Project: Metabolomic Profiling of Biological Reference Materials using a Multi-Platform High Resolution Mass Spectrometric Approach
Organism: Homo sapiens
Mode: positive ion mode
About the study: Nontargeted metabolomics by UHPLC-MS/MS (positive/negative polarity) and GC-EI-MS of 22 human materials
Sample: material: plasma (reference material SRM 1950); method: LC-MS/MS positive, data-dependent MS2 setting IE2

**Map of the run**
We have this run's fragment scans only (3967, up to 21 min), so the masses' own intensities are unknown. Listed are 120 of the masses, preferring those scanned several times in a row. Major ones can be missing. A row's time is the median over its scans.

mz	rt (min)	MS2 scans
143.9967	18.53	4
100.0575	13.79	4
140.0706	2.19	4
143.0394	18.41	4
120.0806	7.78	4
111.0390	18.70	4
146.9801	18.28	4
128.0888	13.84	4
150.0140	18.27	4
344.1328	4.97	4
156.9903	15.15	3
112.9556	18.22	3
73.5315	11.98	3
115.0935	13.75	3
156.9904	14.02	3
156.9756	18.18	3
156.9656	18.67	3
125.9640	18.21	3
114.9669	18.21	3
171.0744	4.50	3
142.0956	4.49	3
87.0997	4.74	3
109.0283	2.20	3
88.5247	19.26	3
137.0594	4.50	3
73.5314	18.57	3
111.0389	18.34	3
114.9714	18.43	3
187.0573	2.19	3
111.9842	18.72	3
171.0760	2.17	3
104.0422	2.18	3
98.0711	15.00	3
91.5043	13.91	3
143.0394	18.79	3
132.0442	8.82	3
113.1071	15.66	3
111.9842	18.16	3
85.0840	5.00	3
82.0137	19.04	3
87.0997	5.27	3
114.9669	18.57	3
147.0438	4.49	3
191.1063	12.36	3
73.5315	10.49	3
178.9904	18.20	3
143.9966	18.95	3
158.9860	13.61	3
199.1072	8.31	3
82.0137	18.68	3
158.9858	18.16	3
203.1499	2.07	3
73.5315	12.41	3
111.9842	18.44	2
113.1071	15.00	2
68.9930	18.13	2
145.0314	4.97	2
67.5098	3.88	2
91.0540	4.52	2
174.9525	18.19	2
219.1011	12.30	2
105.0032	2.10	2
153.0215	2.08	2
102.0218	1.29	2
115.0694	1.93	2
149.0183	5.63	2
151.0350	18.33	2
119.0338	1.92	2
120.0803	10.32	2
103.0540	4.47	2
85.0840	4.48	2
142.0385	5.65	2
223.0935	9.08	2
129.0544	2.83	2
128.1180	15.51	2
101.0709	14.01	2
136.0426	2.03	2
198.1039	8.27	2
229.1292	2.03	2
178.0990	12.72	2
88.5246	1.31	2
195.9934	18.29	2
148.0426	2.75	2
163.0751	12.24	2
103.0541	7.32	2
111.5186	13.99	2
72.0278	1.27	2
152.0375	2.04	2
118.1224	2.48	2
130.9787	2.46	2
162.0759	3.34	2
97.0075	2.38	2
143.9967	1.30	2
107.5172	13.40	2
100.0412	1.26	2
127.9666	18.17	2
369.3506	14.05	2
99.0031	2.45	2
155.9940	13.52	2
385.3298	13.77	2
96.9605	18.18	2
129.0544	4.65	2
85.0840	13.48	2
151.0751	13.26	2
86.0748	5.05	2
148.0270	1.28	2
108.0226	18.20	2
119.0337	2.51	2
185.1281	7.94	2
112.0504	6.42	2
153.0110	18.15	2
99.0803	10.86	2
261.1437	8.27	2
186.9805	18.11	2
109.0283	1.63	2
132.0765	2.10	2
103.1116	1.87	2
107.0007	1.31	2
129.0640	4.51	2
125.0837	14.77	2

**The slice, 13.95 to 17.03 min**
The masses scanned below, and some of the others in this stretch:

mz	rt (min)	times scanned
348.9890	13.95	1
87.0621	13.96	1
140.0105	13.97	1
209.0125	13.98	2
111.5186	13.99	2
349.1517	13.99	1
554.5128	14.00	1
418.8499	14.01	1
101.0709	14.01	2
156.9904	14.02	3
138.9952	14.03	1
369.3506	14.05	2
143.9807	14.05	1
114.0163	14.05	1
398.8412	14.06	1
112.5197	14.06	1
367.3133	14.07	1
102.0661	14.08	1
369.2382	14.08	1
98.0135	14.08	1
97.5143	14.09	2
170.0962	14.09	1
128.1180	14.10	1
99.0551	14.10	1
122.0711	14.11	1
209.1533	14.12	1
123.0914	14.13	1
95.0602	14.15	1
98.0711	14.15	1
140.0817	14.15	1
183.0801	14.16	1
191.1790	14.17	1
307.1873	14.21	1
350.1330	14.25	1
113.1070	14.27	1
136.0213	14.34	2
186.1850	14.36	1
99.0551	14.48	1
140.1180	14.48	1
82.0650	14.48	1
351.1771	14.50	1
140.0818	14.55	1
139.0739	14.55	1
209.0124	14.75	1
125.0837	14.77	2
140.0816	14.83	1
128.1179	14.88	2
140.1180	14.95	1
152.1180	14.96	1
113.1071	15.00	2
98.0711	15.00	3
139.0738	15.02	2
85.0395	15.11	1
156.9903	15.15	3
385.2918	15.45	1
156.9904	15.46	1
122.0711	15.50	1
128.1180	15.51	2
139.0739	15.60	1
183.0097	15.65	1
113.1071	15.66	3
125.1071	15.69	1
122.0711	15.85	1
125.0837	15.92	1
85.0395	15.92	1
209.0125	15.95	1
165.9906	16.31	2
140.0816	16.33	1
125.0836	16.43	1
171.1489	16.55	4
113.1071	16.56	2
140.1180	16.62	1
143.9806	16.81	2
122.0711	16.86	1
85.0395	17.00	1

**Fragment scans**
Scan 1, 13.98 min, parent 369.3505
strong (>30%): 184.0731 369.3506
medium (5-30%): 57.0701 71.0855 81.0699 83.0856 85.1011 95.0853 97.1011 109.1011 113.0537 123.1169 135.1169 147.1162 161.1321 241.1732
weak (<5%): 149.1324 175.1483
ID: By mass alone: 161.1321 C12H17+, 147.1162 C11H15+, 135.1169 C10H15+, 123.1169 C9H15+, 109.1011 C8H13+, 97.1011 C7H13+, 95.0853 C7H11+, 85.1011 C6H13+, 83.0856 C6H11+, 81.0699 C6H9+, 71.0855 C5H11+, 57.0701 C4H9+.

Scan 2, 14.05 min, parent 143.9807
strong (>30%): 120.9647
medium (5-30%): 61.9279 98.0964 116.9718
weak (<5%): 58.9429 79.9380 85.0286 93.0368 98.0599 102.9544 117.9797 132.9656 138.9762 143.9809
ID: Likely inorganic or metal-containing ion. This scan alone may not settle the call.

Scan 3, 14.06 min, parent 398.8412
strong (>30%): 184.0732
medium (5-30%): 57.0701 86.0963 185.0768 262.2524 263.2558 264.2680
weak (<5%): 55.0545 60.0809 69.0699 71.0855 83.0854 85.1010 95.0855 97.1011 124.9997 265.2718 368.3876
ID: By mass alone: 86.0963 C5H12N+, 57.0701 C4H9+.

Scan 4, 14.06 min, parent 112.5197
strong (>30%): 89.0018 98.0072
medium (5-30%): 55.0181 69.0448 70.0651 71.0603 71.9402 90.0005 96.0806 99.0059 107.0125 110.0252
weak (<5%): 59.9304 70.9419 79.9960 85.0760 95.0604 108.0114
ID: Unknown.

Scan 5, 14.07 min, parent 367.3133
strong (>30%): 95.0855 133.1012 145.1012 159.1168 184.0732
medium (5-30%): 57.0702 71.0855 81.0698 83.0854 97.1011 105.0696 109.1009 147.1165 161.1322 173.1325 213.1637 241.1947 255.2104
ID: By mass alone: 161.1322 C12H17+, 159.1168 C12H15+, 147.1165 C11H15+, 145.1012 C11H13+, 133.1012 C10H13+, 109.1009 C8H13+, 105.0696 C8H9+, 97.1011 C7H13+, 95.0855 C7H11+, 83.0854 C6H11+, 81.0698 C6H9+, 71.0855 C5H11+, 57.0702 C4H9+.

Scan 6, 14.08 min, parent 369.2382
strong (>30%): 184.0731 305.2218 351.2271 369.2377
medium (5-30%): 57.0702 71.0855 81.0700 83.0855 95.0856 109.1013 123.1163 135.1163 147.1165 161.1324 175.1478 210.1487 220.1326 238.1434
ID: Mass differences fit H2O to 351.2271, CH2O2 + H2O to 305.2218. By mass alone: 161.1324 C12H17+, 147.1165 C11H15+, 135.1163 C10H15+, 123.1163 C9H15+, 109.1013 C8H13+, 95.0856 C7H11+, 83.0855 C6H11+, 81.0700 C6H9+, 71.0855 C5H11+, 57.0702 C4H9+.

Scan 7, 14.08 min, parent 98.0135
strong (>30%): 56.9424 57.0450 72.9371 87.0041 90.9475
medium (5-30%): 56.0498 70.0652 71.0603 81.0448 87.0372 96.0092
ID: No annotation.

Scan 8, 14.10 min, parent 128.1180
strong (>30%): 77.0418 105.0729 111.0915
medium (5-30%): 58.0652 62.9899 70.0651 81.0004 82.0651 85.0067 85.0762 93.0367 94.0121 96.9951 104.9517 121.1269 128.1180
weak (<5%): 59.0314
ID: Ion formula C6H14N3+; adduct and structure open. This scan alone may not settle the call.
Peaks: 58.0652 C3H8N+ | 70.0651 C4H8N+ | 82.0651 C5H8N+ | 85.0762 C4H9N2+ | 111.0915 C6H11N2+ | 128.1180 C6H14N3+ precursor

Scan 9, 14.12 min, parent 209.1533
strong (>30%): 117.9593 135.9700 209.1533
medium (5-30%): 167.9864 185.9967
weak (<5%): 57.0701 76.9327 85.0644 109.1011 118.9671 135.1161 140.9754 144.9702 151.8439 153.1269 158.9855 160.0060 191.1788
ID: Tentative composition C13H21O2+. This spectrum alone may not be enough to confirm it. Much of the strong signal is not assigned to this ion.

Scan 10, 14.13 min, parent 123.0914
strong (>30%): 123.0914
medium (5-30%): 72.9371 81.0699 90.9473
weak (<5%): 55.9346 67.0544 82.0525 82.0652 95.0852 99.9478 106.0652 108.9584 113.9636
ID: Tentative composition C7H11N2+.

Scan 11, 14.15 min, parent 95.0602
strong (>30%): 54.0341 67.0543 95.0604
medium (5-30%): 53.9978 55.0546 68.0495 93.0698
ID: Ion formula C5H7N2+; adduct and structure open.

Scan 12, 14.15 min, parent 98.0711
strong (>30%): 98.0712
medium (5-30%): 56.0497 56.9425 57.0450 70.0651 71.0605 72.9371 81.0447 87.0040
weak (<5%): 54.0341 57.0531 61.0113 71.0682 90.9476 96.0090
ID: Ion formula C4H8N3+; adduct and structure open. Another ion of the same compound would help confirm this.

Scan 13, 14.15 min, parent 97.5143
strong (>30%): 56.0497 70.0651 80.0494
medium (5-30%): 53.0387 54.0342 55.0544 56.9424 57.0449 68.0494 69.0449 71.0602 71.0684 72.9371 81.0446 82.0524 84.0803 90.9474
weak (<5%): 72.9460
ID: Not annotated.

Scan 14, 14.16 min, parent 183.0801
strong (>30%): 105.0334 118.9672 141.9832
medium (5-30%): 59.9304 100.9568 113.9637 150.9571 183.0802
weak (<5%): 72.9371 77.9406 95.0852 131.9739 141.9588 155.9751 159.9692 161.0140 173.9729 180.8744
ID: Ion formula C13H11O+; adduct and structure open. Much of the strong signal is not assigned to this ion.

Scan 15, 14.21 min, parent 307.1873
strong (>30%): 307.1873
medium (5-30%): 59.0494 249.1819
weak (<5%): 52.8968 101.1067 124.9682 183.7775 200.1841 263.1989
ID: By mass alone: 101.1067 C5H13N2+, 59.0494 C3H7O+.

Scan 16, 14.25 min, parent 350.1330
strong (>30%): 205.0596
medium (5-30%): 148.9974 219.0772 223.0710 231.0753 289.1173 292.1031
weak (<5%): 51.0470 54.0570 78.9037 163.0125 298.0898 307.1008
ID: Candidate ion formulas, none certain: C12H26NNaO7P+, score 0.41.

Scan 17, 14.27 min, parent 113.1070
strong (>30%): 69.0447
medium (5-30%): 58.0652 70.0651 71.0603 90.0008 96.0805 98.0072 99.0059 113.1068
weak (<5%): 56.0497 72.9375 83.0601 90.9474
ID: C6H13N2+; most likely C6H12N2 as [M+H]+. No structure assigned.
Peaks: 58.0652 C3H8N+ | 69.0447 C3H5N2+ | 70.0651 C4H8N+ | 71.0603 C3H7N2+ | 96.0805 C6H10N+ | 113.1068 C6H13N2+ precursor

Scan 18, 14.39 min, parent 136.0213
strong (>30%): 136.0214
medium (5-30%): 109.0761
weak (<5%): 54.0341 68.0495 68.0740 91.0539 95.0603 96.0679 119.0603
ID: Tentative composition C7H6NS+.

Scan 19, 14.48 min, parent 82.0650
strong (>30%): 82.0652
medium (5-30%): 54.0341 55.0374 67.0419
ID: C5H8N+; most likely C5H7N as [M+H]+. No structure assigned.
Peaks: 54.0341 C3H4N+ | 82.0652 C5H8N+ precursor

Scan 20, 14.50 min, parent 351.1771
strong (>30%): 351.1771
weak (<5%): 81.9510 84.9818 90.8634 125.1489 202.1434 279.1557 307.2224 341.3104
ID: Tentative composition C17H28NaO6+.

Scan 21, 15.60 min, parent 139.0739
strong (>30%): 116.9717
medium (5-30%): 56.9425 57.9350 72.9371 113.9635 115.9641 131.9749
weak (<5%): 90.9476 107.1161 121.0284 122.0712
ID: Likely inorganic or metal-containing ion.

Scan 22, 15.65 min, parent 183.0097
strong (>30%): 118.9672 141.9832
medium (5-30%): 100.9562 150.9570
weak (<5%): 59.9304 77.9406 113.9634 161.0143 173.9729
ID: Likely inorganic or metal-containing ion.

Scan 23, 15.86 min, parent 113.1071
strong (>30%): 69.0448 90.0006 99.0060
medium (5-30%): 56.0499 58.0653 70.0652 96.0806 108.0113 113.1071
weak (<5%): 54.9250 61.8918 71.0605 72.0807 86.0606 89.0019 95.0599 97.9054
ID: C6H13N2+; most likely C6H12N2 as [M+H]+. No structure assigned.
Peaks: 56.0499 C3H6N+ | 58.0653 C3H8N+ | 69.0448 C3H5N2+ | 70.0652 C4H8N+ | 71.0605 C3H7N2+ | 72.0807 C4H10N+ | 96.0806 C6H10N+ | 113.1071 C6H13N2+ precursor

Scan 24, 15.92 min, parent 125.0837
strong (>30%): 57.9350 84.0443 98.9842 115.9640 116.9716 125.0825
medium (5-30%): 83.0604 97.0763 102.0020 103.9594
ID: By mass alone: 97.0763 C5H9N2+, 84.0443 C4H6NO+, 83.0604 C4H7N2+. Commonly read as 84.0443 (glutamate or glutamine fragment), though other structures fit.

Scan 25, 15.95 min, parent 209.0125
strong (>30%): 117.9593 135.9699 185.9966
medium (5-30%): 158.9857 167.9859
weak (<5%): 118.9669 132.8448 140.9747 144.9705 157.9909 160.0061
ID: Likely inorganic or metal-containing ion.

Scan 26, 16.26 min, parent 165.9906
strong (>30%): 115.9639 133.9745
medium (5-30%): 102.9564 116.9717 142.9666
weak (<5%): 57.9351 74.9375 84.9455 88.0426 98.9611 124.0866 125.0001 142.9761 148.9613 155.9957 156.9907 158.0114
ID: Likely inorganic or metal-containing ion.

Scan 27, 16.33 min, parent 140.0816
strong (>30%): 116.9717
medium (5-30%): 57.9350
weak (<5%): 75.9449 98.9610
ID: C6H10N3O+; most likely C6H9N3O as [M+H]+. No structure assigned. Much of the strong signal is not assigned to this ion.

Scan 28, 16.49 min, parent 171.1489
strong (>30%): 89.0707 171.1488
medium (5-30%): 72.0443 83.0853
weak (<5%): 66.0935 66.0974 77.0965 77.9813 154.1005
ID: C9H19N2O+; most likely C9H18N2O as [M+H]+. No structure assigned.
Peaks: 72.0443 C3H6NO+ | 83.0853 C6H11+ | 89.0707 C3H9N2O+ | 171.1488 C9H19N2O+ precursor
Possible structures for C9H18N2O [M+H]+ (probability): 3-Cyclohexyl-1,1-dimethylurea, CN(C)C(=O)NC1CCCCC1 27% | not listed 73%

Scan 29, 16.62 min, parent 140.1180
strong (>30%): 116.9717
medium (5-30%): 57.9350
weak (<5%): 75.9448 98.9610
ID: Tentative composition C7H14N3+. Another ion of the same compound would help confirm this. Much of the strong signal is not assigned to this ion.

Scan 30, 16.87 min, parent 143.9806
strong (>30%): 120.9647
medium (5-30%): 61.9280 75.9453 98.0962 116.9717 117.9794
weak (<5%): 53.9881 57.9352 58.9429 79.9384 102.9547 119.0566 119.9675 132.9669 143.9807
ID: Likely inorganic or metal-containing ion.

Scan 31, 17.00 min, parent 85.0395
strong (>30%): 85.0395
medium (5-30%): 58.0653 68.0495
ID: Tentative composition C3H5N2O+. This scan alone may not settle the call.

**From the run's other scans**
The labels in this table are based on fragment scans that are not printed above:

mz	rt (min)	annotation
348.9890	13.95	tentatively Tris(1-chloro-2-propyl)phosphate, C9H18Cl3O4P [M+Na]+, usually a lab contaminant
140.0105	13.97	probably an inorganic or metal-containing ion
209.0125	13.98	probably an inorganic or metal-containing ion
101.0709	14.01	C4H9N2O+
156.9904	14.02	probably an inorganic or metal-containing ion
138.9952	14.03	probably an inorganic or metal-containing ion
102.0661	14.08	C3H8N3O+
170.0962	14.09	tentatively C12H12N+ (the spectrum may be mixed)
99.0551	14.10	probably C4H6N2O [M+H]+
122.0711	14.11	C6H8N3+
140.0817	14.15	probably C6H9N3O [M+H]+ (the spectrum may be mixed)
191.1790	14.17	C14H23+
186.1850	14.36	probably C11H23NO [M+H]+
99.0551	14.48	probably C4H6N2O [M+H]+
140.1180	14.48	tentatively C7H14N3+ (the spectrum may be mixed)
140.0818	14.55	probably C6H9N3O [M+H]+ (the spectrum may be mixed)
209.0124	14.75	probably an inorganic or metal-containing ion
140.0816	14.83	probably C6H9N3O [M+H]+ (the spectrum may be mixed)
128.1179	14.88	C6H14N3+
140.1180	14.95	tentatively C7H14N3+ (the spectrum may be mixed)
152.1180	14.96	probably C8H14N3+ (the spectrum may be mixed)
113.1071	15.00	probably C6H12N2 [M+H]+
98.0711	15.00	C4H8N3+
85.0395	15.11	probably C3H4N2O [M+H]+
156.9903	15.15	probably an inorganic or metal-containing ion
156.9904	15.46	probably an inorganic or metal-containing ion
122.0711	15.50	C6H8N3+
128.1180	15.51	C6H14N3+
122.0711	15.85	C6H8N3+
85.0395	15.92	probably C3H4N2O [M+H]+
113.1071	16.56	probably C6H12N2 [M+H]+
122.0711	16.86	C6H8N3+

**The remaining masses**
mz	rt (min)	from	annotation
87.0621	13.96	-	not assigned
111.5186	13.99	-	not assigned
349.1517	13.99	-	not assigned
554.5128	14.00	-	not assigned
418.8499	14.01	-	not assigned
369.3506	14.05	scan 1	not assigned
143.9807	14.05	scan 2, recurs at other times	probably an inorganic or metal-containing ion (perhaps background, or a peak's tail)
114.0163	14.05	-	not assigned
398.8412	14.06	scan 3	not assigned
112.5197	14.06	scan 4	not assigned
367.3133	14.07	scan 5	not assigned
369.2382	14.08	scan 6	not assigned
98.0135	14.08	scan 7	not assigned
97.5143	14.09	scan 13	not assigned
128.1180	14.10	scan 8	probably C6H14N3+
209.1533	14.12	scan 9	tentatively C13H21O2+ (the spectrum may be mixed)
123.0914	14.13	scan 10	tentatively C7H11N2+
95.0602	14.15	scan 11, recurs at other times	probably C5H7N2+ (perhaps background, or a peak's tail)
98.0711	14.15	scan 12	probably C4H8N3+
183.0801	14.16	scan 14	probably C13H11O+ (the spectrum may be mixed)
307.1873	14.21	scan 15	not assigned
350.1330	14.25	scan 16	not assigned
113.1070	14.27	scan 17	probably C6H12N2 [M+H]+
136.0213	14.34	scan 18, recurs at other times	tentatively C7H6NS+ (perhaps background, or a peak's tail)
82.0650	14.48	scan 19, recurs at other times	probably C5H7N [M+H]+ (perhaps background, or a peak's tail)
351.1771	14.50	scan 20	tentatively C17H28NaO6+
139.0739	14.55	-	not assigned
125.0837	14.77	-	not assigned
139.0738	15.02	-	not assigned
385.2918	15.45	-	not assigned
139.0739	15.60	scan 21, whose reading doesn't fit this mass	not assigned
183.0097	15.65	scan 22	probably an inorganic or metal-containing ion
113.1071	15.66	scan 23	probably C6H12N2 [M+H]+
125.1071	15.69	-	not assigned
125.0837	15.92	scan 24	not assigned
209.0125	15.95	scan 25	probably an inorganic or metal-containing ion
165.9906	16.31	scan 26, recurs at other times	probably an inorganic or metal-containing ion (perhaps background, or a peak's tail)
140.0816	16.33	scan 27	probably C6H9N3O [M+H]+ (the spectrum may be mixed)
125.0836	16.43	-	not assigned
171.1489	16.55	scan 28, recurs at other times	probably C9H18N2O [M+H]+ (perhaps background, or a peak's tail)
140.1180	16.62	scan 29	tentatively C7H14N3+ (the spectrum may be mixed)
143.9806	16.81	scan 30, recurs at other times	probably an inorganic or metal-containing ion (perhaps background, or a peak's tail)
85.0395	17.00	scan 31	tentatively C3H5N2O+